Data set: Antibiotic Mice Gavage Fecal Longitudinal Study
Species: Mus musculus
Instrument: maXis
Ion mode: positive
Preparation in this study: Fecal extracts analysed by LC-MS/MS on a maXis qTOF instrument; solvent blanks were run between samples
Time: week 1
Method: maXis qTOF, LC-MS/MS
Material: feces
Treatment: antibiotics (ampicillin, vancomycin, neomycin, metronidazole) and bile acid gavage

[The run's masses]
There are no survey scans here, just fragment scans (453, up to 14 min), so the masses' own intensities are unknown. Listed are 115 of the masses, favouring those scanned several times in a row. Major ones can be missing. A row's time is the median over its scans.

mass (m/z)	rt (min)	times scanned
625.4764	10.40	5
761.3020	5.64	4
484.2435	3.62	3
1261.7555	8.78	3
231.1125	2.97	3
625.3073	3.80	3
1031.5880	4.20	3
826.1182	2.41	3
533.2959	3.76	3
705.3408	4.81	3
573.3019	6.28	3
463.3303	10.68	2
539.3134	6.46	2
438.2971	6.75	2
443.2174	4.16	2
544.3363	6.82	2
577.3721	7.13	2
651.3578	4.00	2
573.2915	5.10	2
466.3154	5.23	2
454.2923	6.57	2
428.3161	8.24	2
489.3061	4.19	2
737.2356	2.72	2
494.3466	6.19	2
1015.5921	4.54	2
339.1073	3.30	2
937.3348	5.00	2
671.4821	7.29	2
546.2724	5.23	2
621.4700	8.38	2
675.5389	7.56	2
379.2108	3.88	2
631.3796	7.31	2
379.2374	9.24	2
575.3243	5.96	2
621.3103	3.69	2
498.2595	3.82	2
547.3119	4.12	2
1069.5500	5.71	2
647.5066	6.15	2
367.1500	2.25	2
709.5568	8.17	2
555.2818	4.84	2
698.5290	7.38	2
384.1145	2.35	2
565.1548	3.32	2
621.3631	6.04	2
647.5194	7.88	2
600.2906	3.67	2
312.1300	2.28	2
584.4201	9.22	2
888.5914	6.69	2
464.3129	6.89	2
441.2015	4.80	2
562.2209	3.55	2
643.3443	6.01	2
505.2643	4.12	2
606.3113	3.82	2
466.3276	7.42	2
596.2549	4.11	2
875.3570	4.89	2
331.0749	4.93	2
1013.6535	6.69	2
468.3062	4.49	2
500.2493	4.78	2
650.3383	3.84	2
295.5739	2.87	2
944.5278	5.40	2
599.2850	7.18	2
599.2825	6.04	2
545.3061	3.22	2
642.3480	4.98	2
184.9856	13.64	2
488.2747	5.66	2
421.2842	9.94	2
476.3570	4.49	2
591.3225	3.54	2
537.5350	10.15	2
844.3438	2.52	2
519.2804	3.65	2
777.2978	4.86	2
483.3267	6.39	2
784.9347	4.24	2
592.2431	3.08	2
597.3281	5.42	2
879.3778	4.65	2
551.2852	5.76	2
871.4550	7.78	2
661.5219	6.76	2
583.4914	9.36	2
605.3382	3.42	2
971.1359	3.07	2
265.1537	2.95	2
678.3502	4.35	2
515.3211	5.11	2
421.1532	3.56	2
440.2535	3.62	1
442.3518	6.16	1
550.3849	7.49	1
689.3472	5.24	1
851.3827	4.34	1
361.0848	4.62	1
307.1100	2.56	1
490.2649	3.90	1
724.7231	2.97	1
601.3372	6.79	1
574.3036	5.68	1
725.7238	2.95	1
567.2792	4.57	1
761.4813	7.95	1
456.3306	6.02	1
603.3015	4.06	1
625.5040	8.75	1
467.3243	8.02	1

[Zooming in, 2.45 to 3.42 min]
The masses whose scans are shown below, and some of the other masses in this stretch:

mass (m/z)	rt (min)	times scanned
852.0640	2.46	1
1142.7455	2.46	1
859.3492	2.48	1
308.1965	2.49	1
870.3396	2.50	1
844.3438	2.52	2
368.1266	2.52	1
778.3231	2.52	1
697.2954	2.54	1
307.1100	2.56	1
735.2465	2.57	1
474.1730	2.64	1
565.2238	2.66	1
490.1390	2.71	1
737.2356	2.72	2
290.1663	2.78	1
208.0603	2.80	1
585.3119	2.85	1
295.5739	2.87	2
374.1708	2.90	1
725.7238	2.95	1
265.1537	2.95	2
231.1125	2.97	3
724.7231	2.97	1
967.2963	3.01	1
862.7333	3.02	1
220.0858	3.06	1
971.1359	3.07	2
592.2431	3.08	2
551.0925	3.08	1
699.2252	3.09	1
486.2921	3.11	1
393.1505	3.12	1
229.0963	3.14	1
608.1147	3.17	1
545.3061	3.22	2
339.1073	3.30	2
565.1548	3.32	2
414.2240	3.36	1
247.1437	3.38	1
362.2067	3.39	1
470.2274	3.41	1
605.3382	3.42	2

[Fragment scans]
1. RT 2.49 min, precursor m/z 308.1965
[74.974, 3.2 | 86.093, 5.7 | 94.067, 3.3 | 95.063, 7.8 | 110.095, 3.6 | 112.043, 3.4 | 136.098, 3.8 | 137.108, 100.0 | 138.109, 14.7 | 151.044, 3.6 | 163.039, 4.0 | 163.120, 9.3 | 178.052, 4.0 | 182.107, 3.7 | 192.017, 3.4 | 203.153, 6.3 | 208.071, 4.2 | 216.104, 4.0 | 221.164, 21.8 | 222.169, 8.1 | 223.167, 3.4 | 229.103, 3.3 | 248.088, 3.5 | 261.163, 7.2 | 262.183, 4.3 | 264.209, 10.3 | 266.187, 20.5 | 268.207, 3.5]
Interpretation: Ion C16H26N3O3+, likely [M+H]+ of C16H25N3O3; structure open. A better scan would help confirm this.
Assigned peaks: 221.164: C13H21N2O+; 208.071: C9H10N3O3+; 163.039: C9H7O3+; 137.108: C8H13N2+

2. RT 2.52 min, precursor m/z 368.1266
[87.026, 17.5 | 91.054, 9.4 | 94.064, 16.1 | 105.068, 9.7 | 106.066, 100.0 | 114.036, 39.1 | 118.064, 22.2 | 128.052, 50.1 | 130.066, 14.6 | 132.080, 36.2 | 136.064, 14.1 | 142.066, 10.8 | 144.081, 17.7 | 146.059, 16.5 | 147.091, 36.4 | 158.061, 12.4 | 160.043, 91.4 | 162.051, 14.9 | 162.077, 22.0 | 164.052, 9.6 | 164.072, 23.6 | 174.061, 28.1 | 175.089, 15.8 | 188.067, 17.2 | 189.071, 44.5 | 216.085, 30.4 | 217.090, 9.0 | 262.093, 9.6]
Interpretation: Tentative composition C16H22N3O5S+. Another ion of the same compound would help confirm this.
Assigned peaks: 188.067: C6H10N3O4+; 175.089: C7H15N2OS+; 164.052: C9H10NS+; 162.051: C4H8N3O4+; 160.043: C6H10NO2S+; 147.091: C9H11N2+; 146.059: C9H8NO+; 144.081: C10H10N+; 136.064: C7H8N2O+•; 132.080: C9H10N+; 128.052: C6H10NS+; 114.036: C5H8NS+; 94.064: C6H8N+; 91.054: C7H7+; 87.026: C4H7S+

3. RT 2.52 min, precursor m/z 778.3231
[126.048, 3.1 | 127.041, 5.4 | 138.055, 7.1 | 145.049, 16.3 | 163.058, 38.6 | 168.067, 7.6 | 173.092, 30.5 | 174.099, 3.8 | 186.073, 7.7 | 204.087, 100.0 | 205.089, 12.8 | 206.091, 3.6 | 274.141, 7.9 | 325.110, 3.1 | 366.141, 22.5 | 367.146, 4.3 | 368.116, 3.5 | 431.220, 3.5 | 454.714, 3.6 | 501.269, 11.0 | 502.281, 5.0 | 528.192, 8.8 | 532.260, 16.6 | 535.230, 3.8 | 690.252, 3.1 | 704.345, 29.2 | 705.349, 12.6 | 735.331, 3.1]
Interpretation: Small ions: 173.092 C7H13N2O3+, 138.055 C7H8NO2+.

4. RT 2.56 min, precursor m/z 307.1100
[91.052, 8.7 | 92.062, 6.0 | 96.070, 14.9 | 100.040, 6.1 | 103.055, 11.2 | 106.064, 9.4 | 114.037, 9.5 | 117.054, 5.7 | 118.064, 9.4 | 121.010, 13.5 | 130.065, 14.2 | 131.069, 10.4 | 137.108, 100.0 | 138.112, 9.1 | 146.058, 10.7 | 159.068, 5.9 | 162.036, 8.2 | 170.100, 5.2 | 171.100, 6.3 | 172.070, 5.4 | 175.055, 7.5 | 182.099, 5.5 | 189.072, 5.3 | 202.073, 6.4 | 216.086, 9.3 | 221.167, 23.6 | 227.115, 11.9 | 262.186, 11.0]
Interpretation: Small ions: 130.065 C9H8N+, 117.054 C5H9O3+.

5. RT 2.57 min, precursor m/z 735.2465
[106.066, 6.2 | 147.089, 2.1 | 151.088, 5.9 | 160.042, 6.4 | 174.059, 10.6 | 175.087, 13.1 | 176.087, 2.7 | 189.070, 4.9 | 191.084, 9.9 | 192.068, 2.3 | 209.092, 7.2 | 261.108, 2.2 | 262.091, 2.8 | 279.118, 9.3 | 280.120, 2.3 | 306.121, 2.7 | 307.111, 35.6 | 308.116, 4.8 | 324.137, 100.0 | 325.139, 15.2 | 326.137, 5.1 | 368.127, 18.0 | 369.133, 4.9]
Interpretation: Tentative composition C32H43N6O10S2+. Class: Carboxylic acids and derivatives.
Assigned peaks: 209.092: C10H13N2O3+; 175.087: C10H11N2O+; 160.042: C6H10NO2S+

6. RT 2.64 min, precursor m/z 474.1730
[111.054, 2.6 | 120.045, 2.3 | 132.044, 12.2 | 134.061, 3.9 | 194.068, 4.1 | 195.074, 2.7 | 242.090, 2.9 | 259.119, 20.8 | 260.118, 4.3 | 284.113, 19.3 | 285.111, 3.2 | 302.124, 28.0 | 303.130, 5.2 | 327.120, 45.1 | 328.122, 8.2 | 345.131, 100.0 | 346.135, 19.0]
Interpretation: [M+H]+ of C20H23N7O7, probably Folinic acid, Nc1nc(=O)c2c([nH]1)NCC(CNc1ccc(C(=O)NC(CCC(=O)O)C(=O)O)cc1)N2C=O. Class: Carboxylic acids and derivatives.
Candidates for C20H23N7O7 [M+H]+, with the chance of each: Folinic acid, Nc1nc(=O)c2c([nH]1)NCC(CNc1ccc(C(=O)NC(CCC(=O)O)C(=O)O)cc1)N2C=O: 75%; CN1C(=O)c2nc(N)nc(=O)n2CC1CNc1ccc(C(=O)NC(CCC(=O)O)C(=O)O)cc1: 5%; 10-Formyltetrahydrofolate, Nc1nc2c(c(=O)[nH]1)NC(CN(C=O)c1ccc(C(=O)NC(CCC(=O)O)C(=O)O)cc1)CN2: 3%; other: 17%
Assigned peaks: 345.131: C15H17N6O4+; 327.120: C15H15N6O3+; 303.130: C11H19N4O6+; 260.118: C17H14N3+; 259.119: C13H15N4O2+; 194.068: C7H8N5O2+; 132.044: C8H6NO+

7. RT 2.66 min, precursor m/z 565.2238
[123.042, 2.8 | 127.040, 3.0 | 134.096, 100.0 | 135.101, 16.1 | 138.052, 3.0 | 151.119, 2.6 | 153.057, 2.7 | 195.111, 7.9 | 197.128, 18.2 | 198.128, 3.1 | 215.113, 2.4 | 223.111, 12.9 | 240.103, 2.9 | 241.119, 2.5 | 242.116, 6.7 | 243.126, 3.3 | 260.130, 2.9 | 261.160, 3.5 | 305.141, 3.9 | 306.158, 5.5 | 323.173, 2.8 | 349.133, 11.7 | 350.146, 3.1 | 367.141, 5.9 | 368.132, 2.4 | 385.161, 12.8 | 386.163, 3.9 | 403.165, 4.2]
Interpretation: Precursor loses C6H12O6 to 385.161. Small ions: 134.096 C9H12N+.

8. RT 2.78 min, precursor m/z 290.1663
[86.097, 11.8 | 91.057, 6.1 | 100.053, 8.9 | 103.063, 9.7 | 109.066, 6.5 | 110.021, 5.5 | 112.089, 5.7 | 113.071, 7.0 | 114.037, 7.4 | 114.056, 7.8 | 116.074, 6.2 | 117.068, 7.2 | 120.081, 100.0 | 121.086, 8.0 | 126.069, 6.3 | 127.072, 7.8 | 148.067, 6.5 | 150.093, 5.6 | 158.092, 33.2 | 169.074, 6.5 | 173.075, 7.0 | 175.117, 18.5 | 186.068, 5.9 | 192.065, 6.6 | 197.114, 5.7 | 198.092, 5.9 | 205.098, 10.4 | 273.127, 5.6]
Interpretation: Small ions: 120.081 C8H10N+, 113.071 C5H9N2O+. Often a marker: 120.081 (phenylalanine immonium); isomers are possible.

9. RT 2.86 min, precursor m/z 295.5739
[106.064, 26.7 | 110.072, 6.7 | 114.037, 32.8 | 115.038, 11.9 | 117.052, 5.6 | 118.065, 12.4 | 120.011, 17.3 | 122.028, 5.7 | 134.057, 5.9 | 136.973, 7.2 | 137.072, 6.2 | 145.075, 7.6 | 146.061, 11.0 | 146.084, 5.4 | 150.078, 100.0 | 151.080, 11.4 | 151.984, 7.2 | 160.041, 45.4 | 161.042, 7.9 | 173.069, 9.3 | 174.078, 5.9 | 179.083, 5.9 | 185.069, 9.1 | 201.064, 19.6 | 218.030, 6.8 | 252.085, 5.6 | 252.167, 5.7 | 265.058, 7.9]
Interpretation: Not annotated.

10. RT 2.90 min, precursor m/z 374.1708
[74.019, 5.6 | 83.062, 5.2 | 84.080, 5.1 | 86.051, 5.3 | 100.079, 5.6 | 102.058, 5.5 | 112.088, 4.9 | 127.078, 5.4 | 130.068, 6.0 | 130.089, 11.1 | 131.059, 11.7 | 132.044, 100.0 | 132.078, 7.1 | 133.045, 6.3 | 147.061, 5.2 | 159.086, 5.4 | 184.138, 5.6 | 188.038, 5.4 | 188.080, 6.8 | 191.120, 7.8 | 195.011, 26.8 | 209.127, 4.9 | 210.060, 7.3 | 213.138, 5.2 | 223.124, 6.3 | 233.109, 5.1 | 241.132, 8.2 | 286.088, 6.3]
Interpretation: Tentative composition C19H24N3O5+.
Assigned peaks: 241.132: C15H17N2O+; 223.124: C15H15N2+; 213.138: C14H17N2+; 209.127: C11H17N2O2+; 132.044: C8H6NO+; 84.080: C5H10N+

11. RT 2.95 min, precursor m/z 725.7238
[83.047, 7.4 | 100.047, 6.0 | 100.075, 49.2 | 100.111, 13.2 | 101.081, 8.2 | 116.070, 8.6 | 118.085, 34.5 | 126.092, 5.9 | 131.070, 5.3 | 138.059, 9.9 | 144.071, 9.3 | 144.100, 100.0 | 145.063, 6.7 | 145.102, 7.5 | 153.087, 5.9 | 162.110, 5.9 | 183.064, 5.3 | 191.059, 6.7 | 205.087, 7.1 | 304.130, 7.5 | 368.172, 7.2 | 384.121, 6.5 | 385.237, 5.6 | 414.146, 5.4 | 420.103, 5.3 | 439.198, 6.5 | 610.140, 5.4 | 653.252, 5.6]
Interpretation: Small ions: 131.070 C6H11O3+, 118.085 C5H12NO2+, 116.070 C5H10NO2+.

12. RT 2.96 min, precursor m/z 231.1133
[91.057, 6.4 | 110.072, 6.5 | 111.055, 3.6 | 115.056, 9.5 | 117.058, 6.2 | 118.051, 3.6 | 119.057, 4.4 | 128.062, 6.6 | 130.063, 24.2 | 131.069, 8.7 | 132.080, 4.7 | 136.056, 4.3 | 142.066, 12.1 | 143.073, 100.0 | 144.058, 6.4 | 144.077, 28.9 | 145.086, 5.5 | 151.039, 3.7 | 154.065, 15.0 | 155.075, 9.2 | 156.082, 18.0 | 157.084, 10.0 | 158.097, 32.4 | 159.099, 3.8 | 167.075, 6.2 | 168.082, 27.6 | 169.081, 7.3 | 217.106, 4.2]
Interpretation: [M+H]+ of C13H14N2O2, probably Tetrahydroharman-3-carboxylic acid, CC1NC(C(=O)O)Cc2c1[nH]c1ccccc21.

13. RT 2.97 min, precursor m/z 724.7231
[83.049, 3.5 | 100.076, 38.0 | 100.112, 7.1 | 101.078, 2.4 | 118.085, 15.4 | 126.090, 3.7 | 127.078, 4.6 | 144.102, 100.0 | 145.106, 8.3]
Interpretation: Small ions: 144.102 C7H14NO2+, 118.085 C5H12NO2+, 100.112 C6H14N+.

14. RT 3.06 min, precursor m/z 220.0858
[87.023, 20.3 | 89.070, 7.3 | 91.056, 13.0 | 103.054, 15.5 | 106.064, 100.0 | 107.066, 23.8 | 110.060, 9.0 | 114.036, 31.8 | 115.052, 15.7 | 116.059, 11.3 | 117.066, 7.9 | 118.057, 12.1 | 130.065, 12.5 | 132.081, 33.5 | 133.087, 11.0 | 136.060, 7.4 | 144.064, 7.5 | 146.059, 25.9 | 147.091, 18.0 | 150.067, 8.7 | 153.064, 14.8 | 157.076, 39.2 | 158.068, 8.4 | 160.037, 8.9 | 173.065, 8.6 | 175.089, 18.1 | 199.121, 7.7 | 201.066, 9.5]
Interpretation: Small ions: 157.076 C10H9N2+, 130.065 C9H8N+, 103.054 C8H7+, 89.070 C3H9N2O+.

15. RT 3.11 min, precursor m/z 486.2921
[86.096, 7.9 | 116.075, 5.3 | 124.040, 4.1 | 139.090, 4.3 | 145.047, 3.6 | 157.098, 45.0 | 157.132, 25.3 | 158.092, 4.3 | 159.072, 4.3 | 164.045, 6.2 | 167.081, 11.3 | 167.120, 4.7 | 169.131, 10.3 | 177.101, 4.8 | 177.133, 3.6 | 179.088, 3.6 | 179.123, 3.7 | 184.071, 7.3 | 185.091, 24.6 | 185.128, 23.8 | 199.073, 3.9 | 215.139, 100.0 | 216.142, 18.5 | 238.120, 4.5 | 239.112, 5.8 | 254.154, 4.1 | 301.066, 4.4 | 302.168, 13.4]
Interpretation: Ion C22H40N5O7+, likely [M+H]+ of C22H39N5O7; structure open. Class: Polypeptides. A better scan would help confirm this.
Assigned peaks: 302.168: C8H24N5O7+; 254.154: C17H20NO+; 239.112: C9H19O7+; 215.139: C10H19N2O3+; 185.128: C9H17N2O2+; 185.091: C8H13N2O3+; 184.071: C7H10N3O3+; 167.081: C8H11N2O2+; 164.045: C7H6N3O2+; 158.092: C6H12N3O2+; 124.040: C6H6NO2+; 86.096: C5H12N+

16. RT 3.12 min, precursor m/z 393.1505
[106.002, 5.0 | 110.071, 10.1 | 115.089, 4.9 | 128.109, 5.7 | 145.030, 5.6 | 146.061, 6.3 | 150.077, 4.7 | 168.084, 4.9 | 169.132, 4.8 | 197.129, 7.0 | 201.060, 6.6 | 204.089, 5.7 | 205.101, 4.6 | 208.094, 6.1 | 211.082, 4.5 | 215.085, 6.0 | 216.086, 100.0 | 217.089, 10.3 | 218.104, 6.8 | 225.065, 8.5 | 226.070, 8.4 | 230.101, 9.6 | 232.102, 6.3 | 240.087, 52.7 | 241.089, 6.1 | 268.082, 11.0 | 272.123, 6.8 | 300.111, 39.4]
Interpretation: Tentative composition C16H21N6O6+. A better scan would help confirm this.
Candidates for C16H20N6O6 [M+H]+, with the chance of each: COC(=O)NC(C(=O)OC)C(O)Cc1c(C)nc2n(C)c3nc[nH]c3c(=O)n12: 25%; other: 75%
Assigned peaks: 272.123: C11H18N3O5+; 226.070: C10H12NO5+; 225.065: C13H9N2O2+; 218.104: C10H12N5O+; 216.086: C9H14NO5+; 211.082: C8H11N4O3+; 197.129: C10H17N2O2+; 150.077: C6H8N5+; 146.061: C9H8NO+; 110.071: C5H8N3+

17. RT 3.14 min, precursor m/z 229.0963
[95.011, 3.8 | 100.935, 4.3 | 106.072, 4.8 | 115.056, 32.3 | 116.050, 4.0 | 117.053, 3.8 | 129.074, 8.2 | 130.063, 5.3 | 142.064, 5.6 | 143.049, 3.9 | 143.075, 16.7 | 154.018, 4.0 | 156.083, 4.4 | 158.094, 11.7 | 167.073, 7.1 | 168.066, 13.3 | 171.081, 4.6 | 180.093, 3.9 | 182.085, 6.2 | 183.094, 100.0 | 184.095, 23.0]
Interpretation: Composition C13H13N2O2+; not identified further. A better scan would help confirm this.

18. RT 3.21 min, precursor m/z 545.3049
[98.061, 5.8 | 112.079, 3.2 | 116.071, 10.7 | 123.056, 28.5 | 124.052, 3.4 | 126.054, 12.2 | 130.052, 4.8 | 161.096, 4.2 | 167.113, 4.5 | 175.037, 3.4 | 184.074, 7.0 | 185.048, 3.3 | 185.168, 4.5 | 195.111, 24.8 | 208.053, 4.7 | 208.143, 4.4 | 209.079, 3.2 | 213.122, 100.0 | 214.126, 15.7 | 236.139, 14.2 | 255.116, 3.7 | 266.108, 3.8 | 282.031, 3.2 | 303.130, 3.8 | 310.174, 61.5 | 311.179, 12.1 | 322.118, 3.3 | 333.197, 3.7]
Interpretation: Ion C27H41N6O6+, likely [M+H]+ of C27H40N6O6; structure open.
Assigned peaks: 236.139: C12H18N3O2+; 213.122: C10H17N2O3+; 195.111: C8H13N5O+•; 167.113: C4H15N4O3+; 161.096: C11H13O+; 126.054: C6H8NO2+; 116.071: C5H10NO2+

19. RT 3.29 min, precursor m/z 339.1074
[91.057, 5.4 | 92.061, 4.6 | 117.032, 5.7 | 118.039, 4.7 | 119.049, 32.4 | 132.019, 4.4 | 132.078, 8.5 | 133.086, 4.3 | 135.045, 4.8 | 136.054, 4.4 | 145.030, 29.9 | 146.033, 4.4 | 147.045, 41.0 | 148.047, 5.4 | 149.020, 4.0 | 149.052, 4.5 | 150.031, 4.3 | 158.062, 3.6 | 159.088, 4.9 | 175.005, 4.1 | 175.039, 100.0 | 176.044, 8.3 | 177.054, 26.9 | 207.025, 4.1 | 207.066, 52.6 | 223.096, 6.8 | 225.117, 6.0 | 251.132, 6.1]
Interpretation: Precursor loses C5H8O4 to 207.066, C6H10O5 to 177.054.

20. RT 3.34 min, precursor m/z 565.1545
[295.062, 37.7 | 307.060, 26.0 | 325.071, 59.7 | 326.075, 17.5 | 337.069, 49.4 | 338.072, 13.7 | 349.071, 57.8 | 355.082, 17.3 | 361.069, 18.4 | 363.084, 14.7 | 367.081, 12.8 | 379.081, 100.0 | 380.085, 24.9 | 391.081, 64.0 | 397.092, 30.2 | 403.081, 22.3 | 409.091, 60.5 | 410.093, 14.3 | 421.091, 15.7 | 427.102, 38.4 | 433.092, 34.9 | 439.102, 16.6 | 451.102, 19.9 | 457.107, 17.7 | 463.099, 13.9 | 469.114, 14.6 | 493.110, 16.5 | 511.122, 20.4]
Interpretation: Composition C26H29O14+; not identified further.

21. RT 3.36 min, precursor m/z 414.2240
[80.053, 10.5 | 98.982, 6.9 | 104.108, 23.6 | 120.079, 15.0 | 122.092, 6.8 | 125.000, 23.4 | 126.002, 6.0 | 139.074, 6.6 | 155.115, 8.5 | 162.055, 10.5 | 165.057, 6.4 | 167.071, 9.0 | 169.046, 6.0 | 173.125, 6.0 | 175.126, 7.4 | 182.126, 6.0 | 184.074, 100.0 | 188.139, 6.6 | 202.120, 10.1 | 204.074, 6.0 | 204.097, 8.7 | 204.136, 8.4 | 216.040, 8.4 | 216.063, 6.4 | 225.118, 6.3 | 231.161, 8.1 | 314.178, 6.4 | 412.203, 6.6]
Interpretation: Tentatively the lipid LPC 9:0;O (C17H36NO8P, [M+H]+).
Assigned peaks: 216.063: C5H15NO6P+; 184.074: C5H15NO4P+; 162.055: C9H8NO2+; 125.000: C2H6O4P+

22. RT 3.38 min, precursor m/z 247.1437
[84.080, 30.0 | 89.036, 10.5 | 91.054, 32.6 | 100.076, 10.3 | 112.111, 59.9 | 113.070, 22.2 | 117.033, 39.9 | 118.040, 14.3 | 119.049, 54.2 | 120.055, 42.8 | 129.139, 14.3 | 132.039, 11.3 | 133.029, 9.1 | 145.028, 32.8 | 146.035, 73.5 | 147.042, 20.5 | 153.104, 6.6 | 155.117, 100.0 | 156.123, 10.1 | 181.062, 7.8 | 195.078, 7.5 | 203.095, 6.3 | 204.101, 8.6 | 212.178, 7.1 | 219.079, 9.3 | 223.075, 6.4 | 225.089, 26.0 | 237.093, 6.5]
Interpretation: Small ions: 129.139 C7H17N2+, 113.070 C5H9N2O+, 112.111 C7H14N+, 100.076 C5H10NO+, 91.054 C7H7+, 84.080 C5H10N+. Often a marker: 91.054 (benzyl or tropylium), 84.080 (lysine or pipecolate immonium); isomers are possible.

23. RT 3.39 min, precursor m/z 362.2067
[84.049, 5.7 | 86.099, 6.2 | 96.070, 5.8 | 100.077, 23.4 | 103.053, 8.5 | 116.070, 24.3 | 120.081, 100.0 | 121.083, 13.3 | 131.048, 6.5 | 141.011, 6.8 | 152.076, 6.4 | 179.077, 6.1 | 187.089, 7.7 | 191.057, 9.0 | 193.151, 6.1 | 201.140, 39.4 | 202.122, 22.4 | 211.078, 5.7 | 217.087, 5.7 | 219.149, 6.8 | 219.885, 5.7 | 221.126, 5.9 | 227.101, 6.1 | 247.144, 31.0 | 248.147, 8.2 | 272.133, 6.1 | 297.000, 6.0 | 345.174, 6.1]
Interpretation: Ion C19H28N3O4+, likely [M+H]+ of C19H27N3O4; structure open.
Candidates for C19H27N3O4 [M+H]+, with the chance of each: Phe-Val-Pro, CC(C)C(NC(=O)C(N)Cc1ccccc1)C(=O)N1CCCC1C(=O)O: 23%; Val-Phe-Pro, CC(C)C(N)C(=O)NC(Cc1ccccc1)C(=O)N1CCCC1C(=O)O: 13%; CCCC(N)C(=O)NC(Cc1ccccc1)C(=O)N1CCCC1C(=O)O (in silico): 3%; other: 61%
Assigned peaks: 247.144: C14H19N2O2+; 227.101: C10H15N2O4+; 219.149: C13H19N2O+; 202.122: C13H16NO+; 131.048: C9H7O+; 120.081: C8H10N+; 116.070: C5H10NO2+

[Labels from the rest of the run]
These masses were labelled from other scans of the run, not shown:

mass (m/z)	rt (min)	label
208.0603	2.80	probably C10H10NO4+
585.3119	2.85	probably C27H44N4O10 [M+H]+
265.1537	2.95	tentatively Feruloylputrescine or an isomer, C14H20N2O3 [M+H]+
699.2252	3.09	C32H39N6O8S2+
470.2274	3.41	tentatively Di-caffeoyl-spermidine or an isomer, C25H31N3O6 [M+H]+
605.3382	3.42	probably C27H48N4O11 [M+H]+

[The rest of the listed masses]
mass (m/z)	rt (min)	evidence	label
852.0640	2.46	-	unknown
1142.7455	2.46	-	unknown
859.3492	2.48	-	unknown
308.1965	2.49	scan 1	probably C16H25N3O3 [M+H]+
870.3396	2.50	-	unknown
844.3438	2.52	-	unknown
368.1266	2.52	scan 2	tentatively C16H22N3O5S+
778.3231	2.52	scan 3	unknown
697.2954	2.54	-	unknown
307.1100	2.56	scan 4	unknown
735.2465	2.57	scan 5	tentatively C32H43N6O10S2+
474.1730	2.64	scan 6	likely Folinic acid, C20H23N7O7 [M+H]+
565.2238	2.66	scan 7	unknown
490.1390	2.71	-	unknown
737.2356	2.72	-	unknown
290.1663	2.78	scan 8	unknown
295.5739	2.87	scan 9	unknown
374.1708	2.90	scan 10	tentatively C19H24N3O5+
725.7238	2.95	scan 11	unknown
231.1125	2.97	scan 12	likely Tetrahydroharman-3-carboxylic acid, C13H14N2O2 [M+H]+
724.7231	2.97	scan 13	unknown
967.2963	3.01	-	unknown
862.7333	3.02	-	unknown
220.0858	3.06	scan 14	unknown
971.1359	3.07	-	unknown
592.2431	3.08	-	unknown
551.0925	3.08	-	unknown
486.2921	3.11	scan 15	probably C22H39N5O7 [M+H]+
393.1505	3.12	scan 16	tentatively C16H21N6O6+
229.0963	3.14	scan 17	probably C13H13N2O2+
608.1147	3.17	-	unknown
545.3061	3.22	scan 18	probably C27H40N6O6 [M+H]+
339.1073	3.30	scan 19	unknown
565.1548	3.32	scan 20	probably C26H29O14+
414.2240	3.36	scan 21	tentatively LPC 9:0;O, C17H36NO8P [M+H]+
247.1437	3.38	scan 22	unknown
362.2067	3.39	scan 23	probably C19H27N3O4 [M+H]+